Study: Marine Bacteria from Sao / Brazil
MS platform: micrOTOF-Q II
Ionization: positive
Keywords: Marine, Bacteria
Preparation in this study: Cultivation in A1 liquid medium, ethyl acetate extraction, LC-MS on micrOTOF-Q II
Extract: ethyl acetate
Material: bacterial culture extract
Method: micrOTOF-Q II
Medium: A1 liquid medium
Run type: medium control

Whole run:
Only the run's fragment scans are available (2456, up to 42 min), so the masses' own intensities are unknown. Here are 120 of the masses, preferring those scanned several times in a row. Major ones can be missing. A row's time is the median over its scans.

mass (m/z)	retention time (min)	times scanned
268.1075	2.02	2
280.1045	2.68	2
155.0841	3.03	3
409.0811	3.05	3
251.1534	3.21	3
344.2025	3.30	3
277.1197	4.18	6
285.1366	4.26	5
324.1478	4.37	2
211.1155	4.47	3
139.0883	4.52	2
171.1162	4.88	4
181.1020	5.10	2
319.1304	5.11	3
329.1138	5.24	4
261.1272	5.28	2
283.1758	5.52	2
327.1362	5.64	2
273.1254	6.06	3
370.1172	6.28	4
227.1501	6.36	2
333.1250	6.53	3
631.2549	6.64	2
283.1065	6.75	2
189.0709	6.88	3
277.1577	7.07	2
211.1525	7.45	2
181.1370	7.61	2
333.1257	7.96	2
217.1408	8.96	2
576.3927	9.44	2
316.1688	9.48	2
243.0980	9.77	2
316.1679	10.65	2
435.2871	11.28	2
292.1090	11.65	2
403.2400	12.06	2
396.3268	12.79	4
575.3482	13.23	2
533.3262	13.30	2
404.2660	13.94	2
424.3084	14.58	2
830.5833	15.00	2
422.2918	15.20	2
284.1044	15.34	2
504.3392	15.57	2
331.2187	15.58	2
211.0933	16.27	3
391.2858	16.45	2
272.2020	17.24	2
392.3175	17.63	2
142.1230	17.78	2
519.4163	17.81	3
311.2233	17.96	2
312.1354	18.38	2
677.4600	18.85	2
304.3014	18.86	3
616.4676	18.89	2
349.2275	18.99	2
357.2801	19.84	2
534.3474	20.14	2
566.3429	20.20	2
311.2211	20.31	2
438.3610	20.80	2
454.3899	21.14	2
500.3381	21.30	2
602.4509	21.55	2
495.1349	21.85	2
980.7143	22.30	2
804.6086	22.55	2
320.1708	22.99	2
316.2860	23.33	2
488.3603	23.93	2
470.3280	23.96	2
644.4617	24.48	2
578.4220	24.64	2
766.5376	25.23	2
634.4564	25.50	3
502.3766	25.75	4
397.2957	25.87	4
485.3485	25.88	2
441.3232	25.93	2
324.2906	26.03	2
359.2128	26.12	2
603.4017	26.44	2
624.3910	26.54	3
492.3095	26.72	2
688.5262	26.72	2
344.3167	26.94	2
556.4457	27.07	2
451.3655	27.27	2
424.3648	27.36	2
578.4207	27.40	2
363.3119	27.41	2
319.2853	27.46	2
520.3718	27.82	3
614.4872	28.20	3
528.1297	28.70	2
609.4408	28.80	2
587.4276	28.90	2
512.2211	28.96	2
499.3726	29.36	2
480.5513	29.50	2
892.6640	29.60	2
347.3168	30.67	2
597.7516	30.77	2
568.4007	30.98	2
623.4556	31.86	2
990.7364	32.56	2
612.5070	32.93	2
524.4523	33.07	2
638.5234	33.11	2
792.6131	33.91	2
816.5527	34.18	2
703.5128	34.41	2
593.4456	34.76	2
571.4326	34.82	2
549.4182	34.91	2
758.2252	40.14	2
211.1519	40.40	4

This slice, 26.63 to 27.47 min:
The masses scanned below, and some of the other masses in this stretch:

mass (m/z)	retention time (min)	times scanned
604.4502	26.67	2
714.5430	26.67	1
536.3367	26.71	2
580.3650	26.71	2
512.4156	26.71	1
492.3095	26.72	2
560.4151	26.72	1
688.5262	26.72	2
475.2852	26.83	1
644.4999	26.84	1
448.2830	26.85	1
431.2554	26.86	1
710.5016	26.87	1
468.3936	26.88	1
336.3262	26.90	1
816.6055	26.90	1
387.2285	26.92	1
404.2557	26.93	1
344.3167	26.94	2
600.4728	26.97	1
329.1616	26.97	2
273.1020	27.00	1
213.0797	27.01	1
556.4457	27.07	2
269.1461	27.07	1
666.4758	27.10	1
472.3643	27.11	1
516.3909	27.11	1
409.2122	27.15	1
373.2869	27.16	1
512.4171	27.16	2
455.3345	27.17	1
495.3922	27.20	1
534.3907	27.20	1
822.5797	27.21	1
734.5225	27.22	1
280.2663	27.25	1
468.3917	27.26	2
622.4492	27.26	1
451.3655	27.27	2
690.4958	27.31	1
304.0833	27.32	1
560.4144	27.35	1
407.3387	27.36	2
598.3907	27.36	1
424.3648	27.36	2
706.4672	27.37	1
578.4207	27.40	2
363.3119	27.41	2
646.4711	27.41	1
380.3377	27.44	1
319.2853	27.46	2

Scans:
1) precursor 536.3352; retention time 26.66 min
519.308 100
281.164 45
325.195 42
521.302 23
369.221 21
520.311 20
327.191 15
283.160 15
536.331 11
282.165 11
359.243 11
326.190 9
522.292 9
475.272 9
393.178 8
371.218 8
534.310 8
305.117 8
Formula candidates: C28H46N3O7+ 0.47. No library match.

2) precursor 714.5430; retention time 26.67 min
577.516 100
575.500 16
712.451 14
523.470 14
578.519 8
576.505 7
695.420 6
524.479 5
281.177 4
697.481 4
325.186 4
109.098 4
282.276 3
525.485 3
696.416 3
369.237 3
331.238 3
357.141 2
Formula candidates: C38H78NNaO7P+ 0.18; C40H77NO7P+ 0.11. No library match.

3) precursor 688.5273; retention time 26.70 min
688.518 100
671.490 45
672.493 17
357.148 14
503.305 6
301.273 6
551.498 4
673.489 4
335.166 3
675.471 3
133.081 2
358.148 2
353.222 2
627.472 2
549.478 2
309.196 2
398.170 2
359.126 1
Likely formula C34H70O12 ([M+NH4]+, ion C34H74NO12+).
Fragment ions: 301.273: C18H37O3+; 503.305: C22H47O12+; 671.490: C34H71O12+ loss of NH3; 688.518: C34H74NO12+ (precursor)
Structure candidates for C34H70O12 [M+NH4]+, most likely first: CCCCCCCCCCCCOCCOCCOCCOCCOCCOCCOCCOCCOCCOCCOCCO, p=0.49; not listed, p=0.51

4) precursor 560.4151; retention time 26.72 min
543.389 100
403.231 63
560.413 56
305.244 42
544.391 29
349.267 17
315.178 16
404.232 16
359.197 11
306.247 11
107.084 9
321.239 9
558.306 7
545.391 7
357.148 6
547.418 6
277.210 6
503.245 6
No confident formula. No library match.

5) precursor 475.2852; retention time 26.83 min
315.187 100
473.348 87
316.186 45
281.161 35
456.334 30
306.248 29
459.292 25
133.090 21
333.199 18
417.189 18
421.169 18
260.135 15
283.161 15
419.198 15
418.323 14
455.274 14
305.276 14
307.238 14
Mass differences fit HF to 455.274. No confident formula. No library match.

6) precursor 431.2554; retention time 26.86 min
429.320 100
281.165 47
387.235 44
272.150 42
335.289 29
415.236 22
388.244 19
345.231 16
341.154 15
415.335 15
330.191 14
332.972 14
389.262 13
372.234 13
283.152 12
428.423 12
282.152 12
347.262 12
Mass differences fit HNCO to 388.244. No confident formula. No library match.

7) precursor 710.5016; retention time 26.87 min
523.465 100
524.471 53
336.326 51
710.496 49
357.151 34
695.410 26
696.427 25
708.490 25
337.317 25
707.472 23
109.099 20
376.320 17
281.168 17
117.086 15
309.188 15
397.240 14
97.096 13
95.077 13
Formula candidates: C38H68N3O9+ 0.09. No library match.

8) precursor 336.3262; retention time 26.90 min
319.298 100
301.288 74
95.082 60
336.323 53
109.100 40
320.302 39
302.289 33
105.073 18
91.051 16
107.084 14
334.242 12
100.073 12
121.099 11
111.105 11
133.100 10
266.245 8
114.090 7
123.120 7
Tentative composition C22H42NO+.
Fragment ions: 107.084: C8H11+; 109.100: C8H13+; 114.090: C6H12NO+; 133.100: C10H13+; 266.245: C17H32NO+ loss of C5H10; 301.288: C22H37+ loss of H2O + NH3; 319.298: C22H39O+ loss of NH3; 336.323: C22H42NO+ (precursor)

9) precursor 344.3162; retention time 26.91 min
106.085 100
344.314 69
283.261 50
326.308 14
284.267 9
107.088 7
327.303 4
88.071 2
Likely N,N-bis(2-hydroxyethyl)hexadecanamide, CCCCCCCCCCCCCCCC(=O)N(CCO)CCO or a close isomer (C20H41NO3, [M+H]+). Class: Fatty Acyls.
Fragment ions: 106.085: C4H12NO2+; 283.261: C18H35O2+ loss of C2H7NO; 344.314: C20H42NO3+ (precursor)

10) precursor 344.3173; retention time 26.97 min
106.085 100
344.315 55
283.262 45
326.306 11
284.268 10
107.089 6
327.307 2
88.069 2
Likely N,N-bis(2-hydroxyethyl)hexadecanamide, CCCCCCCCCCCCCCCC(=O)N(CCO)CCO or a close isomer (C20H41NO3, [M+H]+). Class: Fatty Acyls.
Fragment ions: 106.085: C4H12NO2+; 283.262: C18H35O2+ loss of C2H7NO; 326.306: C20H40NO2+ loss of H2O; 344.315: C20H42NO3+ (precursor)

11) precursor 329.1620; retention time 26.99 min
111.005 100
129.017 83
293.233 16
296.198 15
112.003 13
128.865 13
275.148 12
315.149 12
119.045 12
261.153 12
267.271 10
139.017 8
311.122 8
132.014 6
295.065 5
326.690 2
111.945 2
Fragments with one fitting formula: 112.003 C4H2NO3+. Formula candidates: C17H21N4O3+ 0.26. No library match.

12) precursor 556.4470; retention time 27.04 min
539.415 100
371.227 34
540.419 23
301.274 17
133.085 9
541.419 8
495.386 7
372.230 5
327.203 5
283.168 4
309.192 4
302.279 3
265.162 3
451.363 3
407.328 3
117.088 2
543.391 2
[M+NH4]+ of C28H58O9; a weak lead is Octaethylene glycol monododecyl ether, CCCCCCCCCCCCOCCOCCOCCOCCOCCOCCOCCOCCO or something close to it. Class: Organooxygen compounds.
Fragment ions: 133.085: C6H13O3+; 301.274: C18H37O3+; 371.227: C16H35O9+; 495.386: C26H55O8+ loss of C2H7NO; 539.415: C28H59O9+ loss of NH3

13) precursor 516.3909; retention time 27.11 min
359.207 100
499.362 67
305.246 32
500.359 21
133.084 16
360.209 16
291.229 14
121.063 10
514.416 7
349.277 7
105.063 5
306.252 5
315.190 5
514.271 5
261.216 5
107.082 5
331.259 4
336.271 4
Tentative composition C28H54NO7+.
Fragment ions: 121.063: C8H9O+; 336.271: C17H38NO5+; 359.207: C18H31O7+; 499.362: C28H51O7+ loss of NH3; 500.359: C27H50NO7+ loss of CH4

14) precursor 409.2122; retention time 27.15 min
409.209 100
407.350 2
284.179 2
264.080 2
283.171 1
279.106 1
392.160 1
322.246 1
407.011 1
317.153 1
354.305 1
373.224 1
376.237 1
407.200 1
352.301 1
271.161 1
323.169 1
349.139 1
No confident formula. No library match.

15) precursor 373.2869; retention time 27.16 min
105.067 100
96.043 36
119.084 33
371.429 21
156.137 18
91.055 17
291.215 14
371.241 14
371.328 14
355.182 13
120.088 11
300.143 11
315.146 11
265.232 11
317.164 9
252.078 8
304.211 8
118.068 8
Fragments with one fitting formula: 91.055 C7H7+. Often a marker: 91.055 (benzyl or tropylium); isomers are possible. No confident formula. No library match.

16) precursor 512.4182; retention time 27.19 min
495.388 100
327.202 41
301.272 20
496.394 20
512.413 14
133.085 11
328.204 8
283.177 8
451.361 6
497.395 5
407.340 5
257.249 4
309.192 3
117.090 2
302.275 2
[M+NH4]+ of C26H54O8; a weak lead is Dodecylheptaglycol, CCCCCCCCCCCCOCCOCCOCCOCCOCCOCCOCCO or something close to it. Class: Organooxygen compounds.
Fragment ions: 133.085: C6H13O3+; 327.202: C14H31O8+; 451.361: C24H51O7+ loss of C2H7NO; 495.388: C26H55O8+ loss of NH3; 512.413: C26H58NO8+ (precursor)

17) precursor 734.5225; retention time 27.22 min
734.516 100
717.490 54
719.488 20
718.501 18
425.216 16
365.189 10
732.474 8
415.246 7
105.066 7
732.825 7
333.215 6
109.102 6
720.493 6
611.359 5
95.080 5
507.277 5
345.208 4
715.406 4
Mass differences fit NH3 to 717.490. Fragments with one fitting formula: 109.102 C8H13+. Formula candidates: C40H73NNaO9+ 0.09. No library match.

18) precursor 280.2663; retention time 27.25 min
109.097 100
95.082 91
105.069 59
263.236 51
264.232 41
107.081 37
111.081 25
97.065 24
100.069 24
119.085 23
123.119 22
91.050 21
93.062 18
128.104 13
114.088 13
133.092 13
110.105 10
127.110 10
Tentative composition C18H34NO+. Much of the strong signal is not assigned to this ion.

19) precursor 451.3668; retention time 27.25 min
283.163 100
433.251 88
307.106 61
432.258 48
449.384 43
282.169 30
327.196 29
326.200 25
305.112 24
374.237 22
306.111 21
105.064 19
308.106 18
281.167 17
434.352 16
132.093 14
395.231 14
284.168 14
Ion formula C24H51O7+; adduct and structure open. Another ion of the same compound would help confirm this. Much of the strong signal is not assigned to this ion.

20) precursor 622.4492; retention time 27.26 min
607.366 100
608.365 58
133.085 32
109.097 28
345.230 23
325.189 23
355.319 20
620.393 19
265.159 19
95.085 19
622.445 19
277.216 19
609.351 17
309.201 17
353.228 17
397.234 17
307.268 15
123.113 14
Tentative composition C32H65NO8P+. Much of the strong signal is not assigned to this ion.

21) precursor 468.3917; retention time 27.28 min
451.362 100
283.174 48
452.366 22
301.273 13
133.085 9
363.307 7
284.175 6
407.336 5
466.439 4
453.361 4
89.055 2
[M+NH4]+ of C24H50O7; a weak lead is Hexaethylene glycol monododecyl ether, CCCCCCCCCCCCOCCOCCOCCOCCOCCOCCO or something close to it. Class: Organooxygen compounds.
Fragment ions: 283.174: C12H27O7+; 363.307: C20H43O5+; 407.336: C22H47O6+ loss of C2H7NO; 451.362: C24H51O7+ loss of NH3

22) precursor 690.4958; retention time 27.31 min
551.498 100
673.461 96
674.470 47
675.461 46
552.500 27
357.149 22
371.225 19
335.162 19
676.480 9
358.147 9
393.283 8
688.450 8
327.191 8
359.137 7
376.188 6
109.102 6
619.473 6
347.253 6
Mass differences fit NH3 to 673.461. Fragments with one fitting formula: 109.102 C8H13+. Formula candidates: C40H68NO8+ 0.27. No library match.

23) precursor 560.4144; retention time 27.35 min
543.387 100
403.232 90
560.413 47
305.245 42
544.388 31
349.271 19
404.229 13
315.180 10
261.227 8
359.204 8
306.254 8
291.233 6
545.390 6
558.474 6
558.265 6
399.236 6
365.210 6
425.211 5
Likely formula C30H54O8 ([M+NH4]+, ion C30H58NO8+).
Fragment ions: 305.245: C20H33O2+; 315.180: C16H27O6+; 359.204: C18H31O7+; 403.232: C20H35O8+; 404.229: C19H34NO8+; 543.387: C30H55O8+ loss of NH3; 560.413: C30H58NO8+ (precursor)

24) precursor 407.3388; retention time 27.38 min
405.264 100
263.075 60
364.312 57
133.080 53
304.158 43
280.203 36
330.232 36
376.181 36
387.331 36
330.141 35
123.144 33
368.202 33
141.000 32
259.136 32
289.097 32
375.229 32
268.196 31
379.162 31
Ion formula C22H47O6+; adduct and structure open. Another ion of the same compound would help confirm this. Much of the strong signal is not assigned to this ion.

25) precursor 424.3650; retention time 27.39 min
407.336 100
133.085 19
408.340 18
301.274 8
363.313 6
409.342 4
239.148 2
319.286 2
[M+NH4]+ of C22H46O6; a weak lead is Laureth-5, CCCCCCCCCCCCOCCOCCOCCOCCOCCO or something close to it. Class: Organooxygen compounds.
Fragment ions: 407.336: C22H47O6+ loss of NH3

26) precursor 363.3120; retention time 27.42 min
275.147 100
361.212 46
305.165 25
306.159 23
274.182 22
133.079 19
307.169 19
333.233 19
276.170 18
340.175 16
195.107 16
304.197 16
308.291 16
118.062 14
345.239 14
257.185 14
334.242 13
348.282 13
Ion formula C20H43O5+; adduct and structure open. Another ion of the same compound would help confirm this. Much of the strong signal is not assigned to this ion.

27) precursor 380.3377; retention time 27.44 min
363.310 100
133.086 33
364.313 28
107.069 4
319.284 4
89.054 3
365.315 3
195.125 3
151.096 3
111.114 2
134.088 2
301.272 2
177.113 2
Likely 3,6,9,12-Tetraoxatetracosan-1-ol, CCCCCCCCCCCCOCCOCCOCCOCCO or a close isomer (C20H42O5, [M+NH4]+). Class: Organooxygen compounds.
Fragment ions: 107.069: C4H11O3+; 319.284: C18H39O4+ loss of C2H7NO; 363.310: C20H43O5+ loss of NH3

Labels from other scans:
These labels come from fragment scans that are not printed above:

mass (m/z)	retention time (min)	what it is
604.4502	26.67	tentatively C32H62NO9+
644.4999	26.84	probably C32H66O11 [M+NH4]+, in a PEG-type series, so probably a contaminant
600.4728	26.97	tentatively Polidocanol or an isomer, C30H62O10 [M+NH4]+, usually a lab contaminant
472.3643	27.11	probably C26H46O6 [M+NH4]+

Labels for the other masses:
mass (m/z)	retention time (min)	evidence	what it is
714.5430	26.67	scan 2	unlabelled
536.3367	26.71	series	probably a PEG-type polymer or detergent, in a series 44.026 Da apart in neutral mass
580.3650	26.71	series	probably a PEG-type polymer or detergent, in a series 44.026 Da apart in neutral mass
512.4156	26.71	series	probably a PEG-type polymer or detergent, in a series 44.026 Da apart in neutral mass
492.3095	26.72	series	probably a PEG-type polymer or detergent, in a series 44.026 Da apart in neutral mass
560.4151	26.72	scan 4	unlabelled
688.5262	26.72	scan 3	probably C34H70O12 [M+NH4]+, in a PEG-type series, so probably a contaminant
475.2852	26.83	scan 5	unlabelled
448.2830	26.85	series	probably a PEG-type polymer or detergent, in a series 44.026 Da apart in neutral mass
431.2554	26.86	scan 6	unlabelled
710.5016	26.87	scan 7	unlabelled
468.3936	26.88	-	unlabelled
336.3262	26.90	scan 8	tentatively C22H42NO+
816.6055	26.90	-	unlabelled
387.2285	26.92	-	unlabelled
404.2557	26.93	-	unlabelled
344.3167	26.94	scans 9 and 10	likely N,N-bis(2-hydroxyethyl)hexadecanamide or an isomer, C20H41NO3 [M+H]+, usually a lab contaminant
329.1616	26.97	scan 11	unlabelled
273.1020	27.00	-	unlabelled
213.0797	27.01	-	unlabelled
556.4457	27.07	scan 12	tentatively Octaethylene glycol monododecyl ether or an isomer, C28H58O9 [M+NH4]+, usually a lab contaminant
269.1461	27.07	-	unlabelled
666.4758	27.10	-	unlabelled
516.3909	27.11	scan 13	tentatively C28H54NO7+
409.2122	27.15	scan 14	unlabelled
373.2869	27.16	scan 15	unlabelled
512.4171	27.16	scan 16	tentatively Dodecylheptaglycol or an isomer, C26H54O8 [M+NH4]+, usually a lab contaminant
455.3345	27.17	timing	probably [M+H]+ of the molecule that gives 472.3643 (C26H46O6)
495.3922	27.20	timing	probably [M+H]+ of the molecule that gives 512.4171 (tentatively Dodecylheptaglycol or an isomer), usually a lab contaminant
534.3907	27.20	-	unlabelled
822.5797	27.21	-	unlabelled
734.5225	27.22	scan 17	unlabelled
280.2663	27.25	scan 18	tentatively C18H34NO+ (the spectrum may be mixed)
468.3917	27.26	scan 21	tentatively Hexaethylene glycol monododecyl ether or an isomer, C24H50O7 [M+NH4]+, usually a lab contaminant
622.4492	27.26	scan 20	tentatively C32H65NO8P+ (the spectrum may be mixed)
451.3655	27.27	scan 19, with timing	probably [M+H]+ of the molecule that gives 468.3917 (tentatively Hexaethylene glycol monododecyl ether or an isomer), usually a lab contaminant
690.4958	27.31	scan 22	unlabelled
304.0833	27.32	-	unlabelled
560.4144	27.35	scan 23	probably C30H54O8 [M+NH4]+
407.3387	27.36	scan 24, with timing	probably [M+H]+ of the molecule that gives 424.3648 (tentatively Laureth-5 or an isomer), usually a lab contaminant
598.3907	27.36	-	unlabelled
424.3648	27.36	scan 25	tentatively Laureth-5 or an isomer, C22H46O6 [M+NH4]+, usually a lab contaminant
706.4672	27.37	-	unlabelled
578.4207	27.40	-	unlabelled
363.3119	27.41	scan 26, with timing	probably [M+H]+ of the molecule that gives 380.3377 (likely 3,6,9,12-Tetraoxatetracosan-1-ol or an isomer), usually a lab contaminant
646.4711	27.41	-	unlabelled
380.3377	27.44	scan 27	likely 3,6,9,12-Tetraoxatetracosan-1-ol or an isomer, C20H42O5 [M+NH4]+, usually a lab contaminant
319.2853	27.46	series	probably a PEG-type polymer or detergent, in a series 44.026 Da apart in neutral mass

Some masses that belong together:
- At 27.11 min, 2 masses probably come from one molecule, C26H46O6: 472.3643 [M+NH4]+ and 455.3345 [M+H]+.
- At 27.16 min, 2 masses probably come from one molecule, tentatively Dodecylheptaglycol or an isomer (C26H54O8), usually a lab contaminant: 512.4171 [M+NH4]+ and 495.3922 [M+H]+.
- At 27.26 min, 2 masses probably come from one molecule, tentatively Hexaethylene glycol monododecyl ether or an isomer (C24H50O7), usually a lab contaminant: 468.3917 [M+NH4]+ and 451.3655 [M+H]+.
- At 27.36 min, 2 masses probably come from one molecule, tentatively Laureth-5 or an isomer (C22H46O6), usually a lab contaminant: 424.3648 [M+NH4]+ and 407.3387 [M+H]+.
- At 27.44 min, 2 masses probably come from one molecule, likely 3,6,9,12-Tetraoxatetracosan-1-ol or an isomer (C20H42O5), usually a lab contaminant: 380.3377 [M+NH4]+ and 363.3119 [M+H]+.